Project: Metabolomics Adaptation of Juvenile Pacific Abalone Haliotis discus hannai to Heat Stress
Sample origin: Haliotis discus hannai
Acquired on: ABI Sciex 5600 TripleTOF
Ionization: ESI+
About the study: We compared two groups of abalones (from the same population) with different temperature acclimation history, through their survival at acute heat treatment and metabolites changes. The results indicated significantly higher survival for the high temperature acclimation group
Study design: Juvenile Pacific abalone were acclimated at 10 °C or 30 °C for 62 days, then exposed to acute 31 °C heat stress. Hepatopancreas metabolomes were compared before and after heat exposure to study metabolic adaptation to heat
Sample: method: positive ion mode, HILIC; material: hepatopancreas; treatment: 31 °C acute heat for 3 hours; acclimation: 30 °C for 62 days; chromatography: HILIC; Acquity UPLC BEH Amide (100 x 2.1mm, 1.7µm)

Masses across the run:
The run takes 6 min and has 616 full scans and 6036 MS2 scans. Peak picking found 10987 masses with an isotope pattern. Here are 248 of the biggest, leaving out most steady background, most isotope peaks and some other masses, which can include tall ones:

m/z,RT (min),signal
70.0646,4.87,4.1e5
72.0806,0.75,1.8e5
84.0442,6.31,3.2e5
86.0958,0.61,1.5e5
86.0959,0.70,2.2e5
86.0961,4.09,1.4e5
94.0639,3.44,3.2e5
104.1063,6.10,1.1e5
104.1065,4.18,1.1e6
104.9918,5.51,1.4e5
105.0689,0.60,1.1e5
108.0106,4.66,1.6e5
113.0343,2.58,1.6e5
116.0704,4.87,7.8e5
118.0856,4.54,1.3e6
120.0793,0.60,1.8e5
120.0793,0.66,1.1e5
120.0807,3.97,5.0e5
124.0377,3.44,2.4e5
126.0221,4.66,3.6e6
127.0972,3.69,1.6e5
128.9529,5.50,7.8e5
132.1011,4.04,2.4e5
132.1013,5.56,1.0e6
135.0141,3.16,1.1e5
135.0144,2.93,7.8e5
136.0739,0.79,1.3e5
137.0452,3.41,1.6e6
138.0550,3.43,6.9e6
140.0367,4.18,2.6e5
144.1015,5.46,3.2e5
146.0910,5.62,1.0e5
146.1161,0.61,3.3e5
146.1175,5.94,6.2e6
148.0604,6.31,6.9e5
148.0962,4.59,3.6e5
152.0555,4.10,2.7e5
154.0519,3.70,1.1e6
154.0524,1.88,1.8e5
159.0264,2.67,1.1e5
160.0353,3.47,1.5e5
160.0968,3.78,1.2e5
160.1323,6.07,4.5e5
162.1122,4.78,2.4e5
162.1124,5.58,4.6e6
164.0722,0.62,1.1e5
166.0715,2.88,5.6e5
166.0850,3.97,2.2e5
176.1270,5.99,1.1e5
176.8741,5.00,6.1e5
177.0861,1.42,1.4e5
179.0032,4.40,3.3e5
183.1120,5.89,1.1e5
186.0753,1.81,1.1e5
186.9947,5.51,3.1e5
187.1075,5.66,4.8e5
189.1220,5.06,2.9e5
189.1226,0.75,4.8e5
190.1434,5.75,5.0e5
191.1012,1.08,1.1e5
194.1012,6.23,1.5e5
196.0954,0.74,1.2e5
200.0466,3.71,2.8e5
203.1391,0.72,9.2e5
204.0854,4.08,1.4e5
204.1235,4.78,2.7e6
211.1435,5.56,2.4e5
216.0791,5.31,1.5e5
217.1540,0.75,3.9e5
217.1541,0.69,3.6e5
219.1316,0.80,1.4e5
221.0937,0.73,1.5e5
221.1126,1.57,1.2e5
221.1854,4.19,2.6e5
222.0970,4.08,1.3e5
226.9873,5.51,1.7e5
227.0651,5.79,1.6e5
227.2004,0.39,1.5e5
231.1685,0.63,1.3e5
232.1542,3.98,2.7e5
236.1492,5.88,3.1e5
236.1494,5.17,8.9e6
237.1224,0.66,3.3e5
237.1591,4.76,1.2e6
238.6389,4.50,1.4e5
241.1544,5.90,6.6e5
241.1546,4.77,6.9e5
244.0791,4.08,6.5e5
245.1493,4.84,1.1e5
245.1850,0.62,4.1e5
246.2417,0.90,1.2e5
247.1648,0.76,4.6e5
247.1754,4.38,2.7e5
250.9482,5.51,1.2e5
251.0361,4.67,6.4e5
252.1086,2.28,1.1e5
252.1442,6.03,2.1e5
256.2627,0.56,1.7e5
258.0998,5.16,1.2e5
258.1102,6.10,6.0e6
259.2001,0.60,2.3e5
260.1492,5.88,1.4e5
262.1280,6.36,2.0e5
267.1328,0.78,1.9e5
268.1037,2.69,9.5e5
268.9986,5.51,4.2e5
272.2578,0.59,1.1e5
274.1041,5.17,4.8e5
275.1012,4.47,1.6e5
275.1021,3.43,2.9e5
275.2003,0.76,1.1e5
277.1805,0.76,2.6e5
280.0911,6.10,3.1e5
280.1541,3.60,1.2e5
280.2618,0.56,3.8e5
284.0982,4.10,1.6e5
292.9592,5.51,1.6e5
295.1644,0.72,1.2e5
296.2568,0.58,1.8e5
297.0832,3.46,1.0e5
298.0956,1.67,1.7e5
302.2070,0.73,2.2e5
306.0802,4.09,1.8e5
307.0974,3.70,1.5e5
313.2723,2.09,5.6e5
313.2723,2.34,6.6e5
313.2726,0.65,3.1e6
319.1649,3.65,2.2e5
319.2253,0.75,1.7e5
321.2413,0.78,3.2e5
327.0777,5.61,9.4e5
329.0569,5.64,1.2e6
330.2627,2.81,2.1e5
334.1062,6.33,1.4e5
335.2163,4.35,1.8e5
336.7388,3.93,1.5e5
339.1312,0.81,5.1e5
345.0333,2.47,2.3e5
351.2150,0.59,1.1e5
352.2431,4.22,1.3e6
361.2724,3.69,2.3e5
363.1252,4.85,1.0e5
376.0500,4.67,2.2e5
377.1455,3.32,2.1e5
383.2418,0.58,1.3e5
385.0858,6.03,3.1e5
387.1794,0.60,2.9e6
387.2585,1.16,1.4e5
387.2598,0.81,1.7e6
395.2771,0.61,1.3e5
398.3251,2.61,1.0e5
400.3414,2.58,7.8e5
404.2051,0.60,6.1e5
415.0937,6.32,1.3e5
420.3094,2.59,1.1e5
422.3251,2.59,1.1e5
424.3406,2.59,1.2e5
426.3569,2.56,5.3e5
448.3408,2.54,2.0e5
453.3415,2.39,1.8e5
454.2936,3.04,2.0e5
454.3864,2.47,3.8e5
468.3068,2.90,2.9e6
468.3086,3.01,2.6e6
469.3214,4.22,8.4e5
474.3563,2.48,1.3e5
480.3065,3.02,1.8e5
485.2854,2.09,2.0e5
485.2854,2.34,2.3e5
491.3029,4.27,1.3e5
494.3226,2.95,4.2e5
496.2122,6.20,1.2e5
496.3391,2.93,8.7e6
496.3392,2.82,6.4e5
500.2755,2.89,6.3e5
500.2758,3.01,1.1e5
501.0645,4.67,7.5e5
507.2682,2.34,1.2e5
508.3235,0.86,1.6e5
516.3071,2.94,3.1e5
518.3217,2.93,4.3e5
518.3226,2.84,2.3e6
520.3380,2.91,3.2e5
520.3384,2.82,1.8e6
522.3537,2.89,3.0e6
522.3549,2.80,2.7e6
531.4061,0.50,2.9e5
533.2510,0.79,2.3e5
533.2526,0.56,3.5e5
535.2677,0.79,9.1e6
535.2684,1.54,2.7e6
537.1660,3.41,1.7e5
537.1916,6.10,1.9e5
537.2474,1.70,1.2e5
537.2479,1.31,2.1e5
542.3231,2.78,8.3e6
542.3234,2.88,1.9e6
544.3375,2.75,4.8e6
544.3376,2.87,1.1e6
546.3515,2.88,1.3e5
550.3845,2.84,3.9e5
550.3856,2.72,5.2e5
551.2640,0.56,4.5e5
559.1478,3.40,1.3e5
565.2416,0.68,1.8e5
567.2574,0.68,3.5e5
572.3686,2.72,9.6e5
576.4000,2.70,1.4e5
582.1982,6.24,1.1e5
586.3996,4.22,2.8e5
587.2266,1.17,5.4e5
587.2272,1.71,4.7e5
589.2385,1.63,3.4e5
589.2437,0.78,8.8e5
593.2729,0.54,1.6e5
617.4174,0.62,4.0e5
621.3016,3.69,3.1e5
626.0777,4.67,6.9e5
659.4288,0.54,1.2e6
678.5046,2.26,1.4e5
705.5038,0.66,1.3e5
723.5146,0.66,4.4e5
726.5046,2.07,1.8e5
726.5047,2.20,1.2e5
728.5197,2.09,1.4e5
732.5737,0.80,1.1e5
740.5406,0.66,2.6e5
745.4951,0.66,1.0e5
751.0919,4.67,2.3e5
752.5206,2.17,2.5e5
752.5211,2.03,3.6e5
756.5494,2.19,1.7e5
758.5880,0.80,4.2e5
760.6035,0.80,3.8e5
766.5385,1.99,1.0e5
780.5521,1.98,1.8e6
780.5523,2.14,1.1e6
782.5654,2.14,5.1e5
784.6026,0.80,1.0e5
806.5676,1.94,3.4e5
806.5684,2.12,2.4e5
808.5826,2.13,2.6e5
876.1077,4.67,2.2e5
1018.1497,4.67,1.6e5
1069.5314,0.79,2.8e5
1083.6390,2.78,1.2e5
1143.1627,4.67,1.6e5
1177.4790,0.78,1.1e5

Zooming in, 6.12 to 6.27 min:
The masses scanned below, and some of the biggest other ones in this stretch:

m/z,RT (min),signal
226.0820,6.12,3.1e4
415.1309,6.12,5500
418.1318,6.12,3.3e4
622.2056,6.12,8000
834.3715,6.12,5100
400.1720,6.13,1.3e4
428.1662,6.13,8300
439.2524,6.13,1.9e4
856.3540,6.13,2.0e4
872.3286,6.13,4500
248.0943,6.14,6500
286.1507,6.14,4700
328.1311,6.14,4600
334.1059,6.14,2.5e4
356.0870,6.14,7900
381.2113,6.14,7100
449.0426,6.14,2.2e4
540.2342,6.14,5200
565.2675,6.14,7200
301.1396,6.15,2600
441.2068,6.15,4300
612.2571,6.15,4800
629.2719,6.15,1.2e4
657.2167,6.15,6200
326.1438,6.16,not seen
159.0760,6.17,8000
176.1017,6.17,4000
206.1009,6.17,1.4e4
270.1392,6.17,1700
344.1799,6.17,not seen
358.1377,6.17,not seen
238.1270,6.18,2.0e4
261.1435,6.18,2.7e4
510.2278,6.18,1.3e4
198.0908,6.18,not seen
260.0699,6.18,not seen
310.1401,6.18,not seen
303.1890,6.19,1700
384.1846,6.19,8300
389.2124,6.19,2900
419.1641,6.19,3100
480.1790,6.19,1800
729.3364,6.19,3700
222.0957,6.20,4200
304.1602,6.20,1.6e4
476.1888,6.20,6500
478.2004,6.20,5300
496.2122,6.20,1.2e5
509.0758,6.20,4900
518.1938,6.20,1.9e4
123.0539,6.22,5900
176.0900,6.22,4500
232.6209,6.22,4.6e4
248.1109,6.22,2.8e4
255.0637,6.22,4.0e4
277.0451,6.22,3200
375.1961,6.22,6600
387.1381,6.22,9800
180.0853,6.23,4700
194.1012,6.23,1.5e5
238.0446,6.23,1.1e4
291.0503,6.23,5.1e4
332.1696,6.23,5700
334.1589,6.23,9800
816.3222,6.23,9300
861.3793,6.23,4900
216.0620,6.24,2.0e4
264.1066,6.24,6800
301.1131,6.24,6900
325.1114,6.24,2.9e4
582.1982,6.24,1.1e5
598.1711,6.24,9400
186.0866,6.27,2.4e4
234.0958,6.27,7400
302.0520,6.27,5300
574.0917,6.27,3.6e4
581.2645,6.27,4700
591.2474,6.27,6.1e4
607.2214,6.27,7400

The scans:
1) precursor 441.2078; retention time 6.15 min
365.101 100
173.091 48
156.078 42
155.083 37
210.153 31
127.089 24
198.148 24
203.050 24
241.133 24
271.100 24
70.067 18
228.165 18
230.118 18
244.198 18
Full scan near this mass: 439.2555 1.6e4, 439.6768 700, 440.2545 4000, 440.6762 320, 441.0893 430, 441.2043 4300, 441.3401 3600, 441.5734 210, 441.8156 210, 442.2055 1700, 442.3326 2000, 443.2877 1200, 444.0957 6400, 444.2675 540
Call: Low-mass fragments fit 70.067 C4H8N+. Possible markers: 70.067 (proline immonium).

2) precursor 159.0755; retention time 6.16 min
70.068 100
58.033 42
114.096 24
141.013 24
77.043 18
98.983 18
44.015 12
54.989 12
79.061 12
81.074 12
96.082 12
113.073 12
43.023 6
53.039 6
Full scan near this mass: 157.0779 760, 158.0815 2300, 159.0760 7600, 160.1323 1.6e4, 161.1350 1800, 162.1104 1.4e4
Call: Ion formula probably C6H11N2O3+. Some main peaks are unassigned, so the spectrum may be mixed.

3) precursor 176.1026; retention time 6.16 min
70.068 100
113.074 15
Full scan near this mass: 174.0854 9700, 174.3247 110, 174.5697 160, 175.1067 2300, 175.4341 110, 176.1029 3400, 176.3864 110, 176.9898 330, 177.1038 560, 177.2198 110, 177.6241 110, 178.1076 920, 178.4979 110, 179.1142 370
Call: Ion formula probably C6H14N3O3+. This ion alone may not settle the call. Some main peaks are unassigned, so the spectrum may be mixed.

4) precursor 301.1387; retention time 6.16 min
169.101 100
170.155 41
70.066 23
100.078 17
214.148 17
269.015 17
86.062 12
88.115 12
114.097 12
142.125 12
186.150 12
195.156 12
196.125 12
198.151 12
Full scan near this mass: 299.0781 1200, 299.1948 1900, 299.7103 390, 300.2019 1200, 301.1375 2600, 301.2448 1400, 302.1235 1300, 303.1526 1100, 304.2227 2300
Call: Losses from the precursor: C5H8O4 to 169.101. Low-mass fragments fit 142.125 C8H16NO+, 100.078 C5H10NO+, 86.062 C4H8NO+, 70.066 C4H8N+. Possible markers: 70.066 (proline immonium).

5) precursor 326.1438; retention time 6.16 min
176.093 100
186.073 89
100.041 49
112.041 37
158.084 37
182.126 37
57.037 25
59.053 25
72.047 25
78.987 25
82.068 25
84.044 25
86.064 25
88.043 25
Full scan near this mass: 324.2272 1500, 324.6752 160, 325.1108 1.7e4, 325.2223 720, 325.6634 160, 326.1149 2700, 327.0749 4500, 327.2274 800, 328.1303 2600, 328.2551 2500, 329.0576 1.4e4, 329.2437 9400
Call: Low-mass fragments fit 112.041 C5H6NO2+, 100.041 C4H6NO2+.

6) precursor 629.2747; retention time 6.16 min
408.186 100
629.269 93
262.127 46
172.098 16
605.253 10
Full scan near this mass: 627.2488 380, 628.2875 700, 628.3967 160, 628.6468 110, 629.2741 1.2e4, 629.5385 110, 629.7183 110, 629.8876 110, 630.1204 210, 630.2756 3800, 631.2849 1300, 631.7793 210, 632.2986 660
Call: Tentative formulas, best first: C25H45N2O16+, score 0.25.

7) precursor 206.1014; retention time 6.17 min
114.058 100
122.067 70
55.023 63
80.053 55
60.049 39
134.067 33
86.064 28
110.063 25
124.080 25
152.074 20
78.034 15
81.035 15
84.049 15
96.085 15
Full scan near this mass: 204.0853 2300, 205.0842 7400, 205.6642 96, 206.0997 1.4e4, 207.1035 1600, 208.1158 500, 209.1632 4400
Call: Ion formula probably C8H16NO5+. The call may need more than this one scan. Some main peaks are unassigned, so the spectrum may be mixed.

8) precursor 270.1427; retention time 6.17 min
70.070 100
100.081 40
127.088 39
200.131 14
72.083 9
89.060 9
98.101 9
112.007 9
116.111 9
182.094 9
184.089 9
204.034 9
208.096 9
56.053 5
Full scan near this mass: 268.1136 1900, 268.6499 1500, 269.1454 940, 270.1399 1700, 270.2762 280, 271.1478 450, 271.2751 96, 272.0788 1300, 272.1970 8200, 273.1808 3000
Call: Low-mass fragments fit 89.060 C4H9O2+, 72.083 C4H10N+.

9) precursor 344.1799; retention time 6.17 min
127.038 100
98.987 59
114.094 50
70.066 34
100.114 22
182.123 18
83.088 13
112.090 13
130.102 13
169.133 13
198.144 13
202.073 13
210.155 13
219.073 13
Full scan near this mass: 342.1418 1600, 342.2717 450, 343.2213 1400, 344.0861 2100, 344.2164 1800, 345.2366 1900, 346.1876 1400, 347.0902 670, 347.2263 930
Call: Low-mass fragments fit 100.114 C6H14N+, 70.066 C4H8N+. Possible markers: 70.066 (proline immonium).

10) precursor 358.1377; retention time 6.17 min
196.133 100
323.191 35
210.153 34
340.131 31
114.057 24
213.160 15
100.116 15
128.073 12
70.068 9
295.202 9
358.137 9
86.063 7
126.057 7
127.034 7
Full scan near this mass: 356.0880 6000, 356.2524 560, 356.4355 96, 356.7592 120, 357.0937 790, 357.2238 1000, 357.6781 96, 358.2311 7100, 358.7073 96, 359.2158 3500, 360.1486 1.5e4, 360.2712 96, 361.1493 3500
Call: Losses from the precursor: H2O to 340.131. Low-mass fragments fit 128.073 C6H10NO2+, 114.057 C5H8NO2+.

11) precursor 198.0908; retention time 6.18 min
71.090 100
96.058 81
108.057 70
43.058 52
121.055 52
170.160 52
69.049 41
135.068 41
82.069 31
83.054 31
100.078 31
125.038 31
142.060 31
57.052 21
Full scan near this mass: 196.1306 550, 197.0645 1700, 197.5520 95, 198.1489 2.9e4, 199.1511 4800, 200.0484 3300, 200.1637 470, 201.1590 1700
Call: Losses from the precursor: C5H7NO3 to 69.049. Low-mass fragments fit 100.078 C5H10NO+.

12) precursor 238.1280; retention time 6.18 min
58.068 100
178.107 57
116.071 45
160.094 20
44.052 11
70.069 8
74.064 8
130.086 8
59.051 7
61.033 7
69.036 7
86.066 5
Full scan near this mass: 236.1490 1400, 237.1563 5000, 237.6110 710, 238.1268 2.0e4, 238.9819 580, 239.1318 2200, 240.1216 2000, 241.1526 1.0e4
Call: Losses from the precursor: C2H4O2 to 178.107. Low-mass fragments fit 116.071 C5H10NO2+, 59.051 C3H7O+.

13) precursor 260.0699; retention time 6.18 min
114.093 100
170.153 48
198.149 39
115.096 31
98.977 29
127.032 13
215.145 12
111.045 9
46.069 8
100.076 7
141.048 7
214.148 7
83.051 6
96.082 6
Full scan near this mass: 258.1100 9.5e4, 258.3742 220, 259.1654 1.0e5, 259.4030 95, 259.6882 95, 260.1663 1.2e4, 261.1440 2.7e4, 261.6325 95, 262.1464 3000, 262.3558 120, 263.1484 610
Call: Low-mass fragments fit 96.082 C6H10N+, 83.051 C5H7O+.

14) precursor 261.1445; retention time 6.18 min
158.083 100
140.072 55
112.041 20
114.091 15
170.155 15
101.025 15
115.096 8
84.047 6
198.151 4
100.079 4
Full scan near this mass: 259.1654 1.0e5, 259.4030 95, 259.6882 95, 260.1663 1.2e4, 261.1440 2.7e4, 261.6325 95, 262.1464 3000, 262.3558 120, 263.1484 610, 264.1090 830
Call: Ion C11H21N2O5+, likely [M+H]+ of C11H20N2O5; structure open.
Annotated peaks:
- 170.155 C10H20NO+ (loss of CHNO4)
- 158.083 C7H12NO3+ (loss of C4H9NO2)
- 140.072 C7H10NO2+ (loss of C4H11NO3)
- 114.091 C6H12NO+ (loss of C5H9NO4)
- 112.041 C5H6NO2+ (loss of C6H15NO3)
- 101.025 C4H5O3+ (loss of C7H16N2O2)
- 84.047 C4H6NO+ (loss of C7H15NO4)
Chance of each structure for C11H20N2O5 [M+H]+:
- C[N+](C)(CCCNC(=O)CCC(=O)O)CC(=O)[O-] (in silico), p=9%
- O=C(O)CCCNC(=O)CCC(=O)NCCCO (in silico), p=4%
- none of these, p=87%

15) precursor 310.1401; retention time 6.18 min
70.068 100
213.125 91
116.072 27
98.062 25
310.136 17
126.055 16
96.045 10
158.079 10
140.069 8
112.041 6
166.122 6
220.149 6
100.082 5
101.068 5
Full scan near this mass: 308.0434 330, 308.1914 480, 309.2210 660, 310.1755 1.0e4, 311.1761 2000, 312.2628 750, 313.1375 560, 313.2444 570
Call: Low-mass fragments fit 116.072 C5H10NO2+, 112.041 C5H6NO2+, 98.062 C5H8NO+.

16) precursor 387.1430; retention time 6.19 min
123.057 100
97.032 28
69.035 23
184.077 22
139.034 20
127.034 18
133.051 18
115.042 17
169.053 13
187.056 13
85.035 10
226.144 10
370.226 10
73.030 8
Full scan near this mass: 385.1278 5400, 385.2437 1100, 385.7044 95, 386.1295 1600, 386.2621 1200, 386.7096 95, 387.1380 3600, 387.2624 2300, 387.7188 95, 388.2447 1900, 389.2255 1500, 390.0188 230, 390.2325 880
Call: Low-mass fragments fit 73.030 C3H5O2+, 69.035 C4H5O+.

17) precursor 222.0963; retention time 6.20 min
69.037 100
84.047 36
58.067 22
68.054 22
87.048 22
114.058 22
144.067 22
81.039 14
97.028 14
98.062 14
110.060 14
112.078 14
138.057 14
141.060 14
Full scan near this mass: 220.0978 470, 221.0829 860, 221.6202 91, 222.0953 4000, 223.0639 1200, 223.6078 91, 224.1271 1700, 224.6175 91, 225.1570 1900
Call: Ion formula probably C8H16NO6+. Some main peaks are unassigned, so the spectrum may be mixed.

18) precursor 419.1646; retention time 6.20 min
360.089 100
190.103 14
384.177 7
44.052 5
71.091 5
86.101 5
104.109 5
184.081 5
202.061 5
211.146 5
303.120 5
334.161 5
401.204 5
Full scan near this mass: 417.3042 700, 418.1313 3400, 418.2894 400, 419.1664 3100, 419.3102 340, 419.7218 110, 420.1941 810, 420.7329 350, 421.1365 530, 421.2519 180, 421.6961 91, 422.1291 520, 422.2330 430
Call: Formula only (level 4): C21H21F3N4O2, [M+H]+.
Annotated peaks:
- 303.120 C18H17F2O2+ (loss of C3H5FN4)
- 211.146 C11H19N2O2+
- 190.103 C12H13FN+
- 104.109 C5H14NO+

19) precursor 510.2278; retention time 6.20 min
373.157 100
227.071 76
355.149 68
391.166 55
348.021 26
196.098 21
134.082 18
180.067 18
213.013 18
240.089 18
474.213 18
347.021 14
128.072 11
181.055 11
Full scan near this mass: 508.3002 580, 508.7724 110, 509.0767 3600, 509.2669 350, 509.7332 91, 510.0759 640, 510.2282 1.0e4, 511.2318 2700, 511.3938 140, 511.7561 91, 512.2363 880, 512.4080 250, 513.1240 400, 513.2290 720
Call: Losses from the precursor: 2 H2O to 474.213. Low-mass fragments fit 134.082 C5H12NO3+.

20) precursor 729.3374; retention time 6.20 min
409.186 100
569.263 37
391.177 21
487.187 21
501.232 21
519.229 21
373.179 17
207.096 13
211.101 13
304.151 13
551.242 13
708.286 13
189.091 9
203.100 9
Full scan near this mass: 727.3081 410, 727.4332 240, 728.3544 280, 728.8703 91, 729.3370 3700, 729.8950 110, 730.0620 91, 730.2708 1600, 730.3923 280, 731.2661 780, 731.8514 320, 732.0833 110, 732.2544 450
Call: Not annotated.

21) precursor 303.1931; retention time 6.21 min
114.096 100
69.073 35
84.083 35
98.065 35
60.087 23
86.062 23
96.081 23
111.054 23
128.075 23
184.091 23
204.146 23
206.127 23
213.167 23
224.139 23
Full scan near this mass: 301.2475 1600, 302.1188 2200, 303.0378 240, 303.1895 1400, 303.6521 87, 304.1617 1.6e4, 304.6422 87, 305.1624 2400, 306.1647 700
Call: Low-mass fragments fit 86.062 C4H8NO+, 84.083 C5H10N+. Possible markers: 84.083 (lysine or pipecolate immonium).

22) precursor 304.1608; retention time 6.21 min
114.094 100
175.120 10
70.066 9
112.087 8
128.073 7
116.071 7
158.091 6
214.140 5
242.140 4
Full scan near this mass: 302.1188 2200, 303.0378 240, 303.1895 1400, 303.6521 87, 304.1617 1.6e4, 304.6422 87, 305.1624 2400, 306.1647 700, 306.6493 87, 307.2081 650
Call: Losses from the precursor: C5H7NO3 to 175.120. Low-mass fragments fit 116.071 C5H10NO2+, 70.066 C4H8N+.

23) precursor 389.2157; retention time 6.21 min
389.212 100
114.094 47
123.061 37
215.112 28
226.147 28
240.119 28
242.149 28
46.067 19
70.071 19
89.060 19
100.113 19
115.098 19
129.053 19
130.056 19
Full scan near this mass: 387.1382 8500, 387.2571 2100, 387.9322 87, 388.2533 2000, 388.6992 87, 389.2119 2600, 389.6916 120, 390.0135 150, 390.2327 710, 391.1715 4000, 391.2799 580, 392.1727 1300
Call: Low-mass fragments fit 100.113 C6H14N+, 89.060 C4H9O2+. Possible markers: 89.060 (polyethylene glycol unit).

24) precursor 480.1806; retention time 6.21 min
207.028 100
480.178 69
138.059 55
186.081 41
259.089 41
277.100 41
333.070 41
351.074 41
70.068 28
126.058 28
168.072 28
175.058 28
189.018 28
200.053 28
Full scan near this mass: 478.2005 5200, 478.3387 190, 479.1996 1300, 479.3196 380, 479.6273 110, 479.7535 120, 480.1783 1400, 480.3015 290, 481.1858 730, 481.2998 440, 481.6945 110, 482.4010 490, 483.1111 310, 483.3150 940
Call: No annotation.

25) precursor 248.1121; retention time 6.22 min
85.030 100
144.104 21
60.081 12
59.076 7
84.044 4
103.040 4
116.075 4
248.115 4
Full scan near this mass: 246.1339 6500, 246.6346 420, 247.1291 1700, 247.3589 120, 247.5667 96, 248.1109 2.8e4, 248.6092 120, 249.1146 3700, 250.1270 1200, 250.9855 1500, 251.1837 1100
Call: acylcarnitine; CAR 3:1;O2; C10H17NO6; [M+H]+.
Annotated peaks:
- 248.115 C10H18NO6+ precursor
- 144.104 C7H14NO2+ (loss of C3H4O4)
- 103.040 C4H7O3+ (loss of C6H11NO3)
- 85.030 C4H5O2+ (loss of C6H13NO4)
- 84.044 C4H6NO+ (loss of C6H12O5)
- 60.081 C3H10N+ (loss of C7H8O6)

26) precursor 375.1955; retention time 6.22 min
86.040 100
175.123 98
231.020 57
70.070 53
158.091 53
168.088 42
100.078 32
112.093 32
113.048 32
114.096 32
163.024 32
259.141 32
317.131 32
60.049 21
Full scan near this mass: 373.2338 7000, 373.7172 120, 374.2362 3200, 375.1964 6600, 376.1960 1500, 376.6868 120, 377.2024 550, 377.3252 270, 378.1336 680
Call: Low-mass fragments fit 100.078 C5H10NO+.

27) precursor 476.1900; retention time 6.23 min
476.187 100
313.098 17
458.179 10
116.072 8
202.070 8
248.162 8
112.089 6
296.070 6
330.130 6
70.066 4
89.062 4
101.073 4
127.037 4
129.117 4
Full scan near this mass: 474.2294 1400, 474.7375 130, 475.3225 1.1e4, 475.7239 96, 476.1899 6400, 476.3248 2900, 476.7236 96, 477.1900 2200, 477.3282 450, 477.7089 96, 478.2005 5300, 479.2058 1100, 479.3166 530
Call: Low-mass fragments fit 116.072 C5H10NO2+, 101.073 C4H9N2O+, 70.066 C4H8N+. Possible markers: 70.066 (proline immonium).

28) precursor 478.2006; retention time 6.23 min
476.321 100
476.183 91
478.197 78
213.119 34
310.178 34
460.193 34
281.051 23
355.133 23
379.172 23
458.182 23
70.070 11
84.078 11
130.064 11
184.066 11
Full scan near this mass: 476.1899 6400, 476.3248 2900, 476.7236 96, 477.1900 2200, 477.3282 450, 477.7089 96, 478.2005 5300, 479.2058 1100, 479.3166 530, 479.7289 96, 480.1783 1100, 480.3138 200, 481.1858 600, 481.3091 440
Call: Losses from the precursor: H2O to 460.193.

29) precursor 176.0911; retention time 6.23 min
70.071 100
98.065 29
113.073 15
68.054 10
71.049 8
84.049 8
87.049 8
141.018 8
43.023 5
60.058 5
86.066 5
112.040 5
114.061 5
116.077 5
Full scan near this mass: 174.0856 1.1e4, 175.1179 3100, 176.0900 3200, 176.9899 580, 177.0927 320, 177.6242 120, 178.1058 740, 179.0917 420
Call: The ion is C7H14NO4+. This ion alone may not settle the call. Some main peaks are unassigned, so the spectrum may be mixed.

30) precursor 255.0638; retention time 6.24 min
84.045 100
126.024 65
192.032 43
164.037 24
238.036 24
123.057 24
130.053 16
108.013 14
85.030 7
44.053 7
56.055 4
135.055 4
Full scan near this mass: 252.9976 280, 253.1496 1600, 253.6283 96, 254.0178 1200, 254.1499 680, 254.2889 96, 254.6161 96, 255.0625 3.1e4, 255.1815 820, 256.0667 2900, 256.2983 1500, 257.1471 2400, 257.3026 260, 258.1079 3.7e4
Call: Tentative formulas, best first: C9H12N4O3P+, score 0.37. Losses from the precursor: C5H7NO3 to 126.024. Low-mass fragments fit 85.030 C4H5O2+, 84.045 C4H6NO+. Possible markers: 84.045 (glutamate or glutamine fragment).

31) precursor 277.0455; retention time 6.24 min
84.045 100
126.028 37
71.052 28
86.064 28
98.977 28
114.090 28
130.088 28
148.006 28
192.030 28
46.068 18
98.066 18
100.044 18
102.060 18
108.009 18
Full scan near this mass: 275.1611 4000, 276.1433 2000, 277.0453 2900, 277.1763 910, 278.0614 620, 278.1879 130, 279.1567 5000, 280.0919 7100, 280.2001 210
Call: Losses from the precursor: C5H7NO3 to 148.006. Low-mass fragments fit 84.045 C4H6NO+. Possible markers: 84.045 (glutamate or glutamine fragment).

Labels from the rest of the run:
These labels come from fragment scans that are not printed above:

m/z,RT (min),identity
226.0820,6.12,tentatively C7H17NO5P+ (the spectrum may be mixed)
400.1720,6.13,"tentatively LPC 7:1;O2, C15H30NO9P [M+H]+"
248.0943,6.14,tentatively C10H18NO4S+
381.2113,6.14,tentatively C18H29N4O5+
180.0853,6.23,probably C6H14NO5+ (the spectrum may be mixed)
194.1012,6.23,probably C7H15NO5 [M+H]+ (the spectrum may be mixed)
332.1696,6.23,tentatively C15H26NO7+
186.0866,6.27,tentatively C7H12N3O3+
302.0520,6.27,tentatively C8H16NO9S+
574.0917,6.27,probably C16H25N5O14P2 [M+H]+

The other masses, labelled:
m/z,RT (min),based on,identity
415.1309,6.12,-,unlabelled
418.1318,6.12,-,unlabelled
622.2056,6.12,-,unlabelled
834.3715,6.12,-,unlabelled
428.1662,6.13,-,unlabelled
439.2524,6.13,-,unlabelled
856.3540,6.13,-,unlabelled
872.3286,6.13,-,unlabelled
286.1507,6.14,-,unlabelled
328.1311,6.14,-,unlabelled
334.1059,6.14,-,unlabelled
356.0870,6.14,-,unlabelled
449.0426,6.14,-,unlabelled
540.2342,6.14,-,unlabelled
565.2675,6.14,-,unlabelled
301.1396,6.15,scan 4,unlabelled
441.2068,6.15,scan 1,unlabelled
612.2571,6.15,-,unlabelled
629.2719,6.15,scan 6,unlabelled
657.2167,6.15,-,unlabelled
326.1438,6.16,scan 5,unlabelled
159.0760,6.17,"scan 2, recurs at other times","tentatively C6H11N2O3+ (the spectrum may be mixed) (perhaps background, or a peak's tail)"
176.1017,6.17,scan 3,tentatively C6H14N3O3+ (the spectrum may be mixed)
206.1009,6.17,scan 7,tentatively C8H16NO5+ (the spectrum may be mixed)
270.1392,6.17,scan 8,unlabelled
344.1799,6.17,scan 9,unlabelled
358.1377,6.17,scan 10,unlabelled
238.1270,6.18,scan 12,unlabelled
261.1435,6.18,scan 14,probably C11H20N2O5 [M+H]+
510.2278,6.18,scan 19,unlabelled
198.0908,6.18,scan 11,unlabelled
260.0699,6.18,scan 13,unlabelled
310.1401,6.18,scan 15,unlabelled
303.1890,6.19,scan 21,unlabelled
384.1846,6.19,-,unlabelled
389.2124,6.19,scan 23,unlabelled
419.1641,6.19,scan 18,probably C21H21F3N4O2 [M+H]+
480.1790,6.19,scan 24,unlabelled
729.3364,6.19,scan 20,unlabelled
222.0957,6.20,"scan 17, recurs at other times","tentatively C8H16NO6+ (the spectrum may be mixed) (perhaps background, or a peak's tail)"
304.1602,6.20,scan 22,unlabelled
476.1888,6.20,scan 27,unlabelled
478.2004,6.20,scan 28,unlabelled
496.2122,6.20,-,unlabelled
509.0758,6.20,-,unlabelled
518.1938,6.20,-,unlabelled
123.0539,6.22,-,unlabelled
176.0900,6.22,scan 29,probably C7H14NO4+ (the spectrum may be mixed)
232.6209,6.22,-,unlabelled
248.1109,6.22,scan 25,"CAR 3:1;O2, C10H17NO6 [M+H]+"
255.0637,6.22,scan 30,unlabelled
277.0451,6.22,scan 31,unlabelled
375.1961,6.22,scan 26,unlabelled
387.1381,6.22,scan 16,unlabelled
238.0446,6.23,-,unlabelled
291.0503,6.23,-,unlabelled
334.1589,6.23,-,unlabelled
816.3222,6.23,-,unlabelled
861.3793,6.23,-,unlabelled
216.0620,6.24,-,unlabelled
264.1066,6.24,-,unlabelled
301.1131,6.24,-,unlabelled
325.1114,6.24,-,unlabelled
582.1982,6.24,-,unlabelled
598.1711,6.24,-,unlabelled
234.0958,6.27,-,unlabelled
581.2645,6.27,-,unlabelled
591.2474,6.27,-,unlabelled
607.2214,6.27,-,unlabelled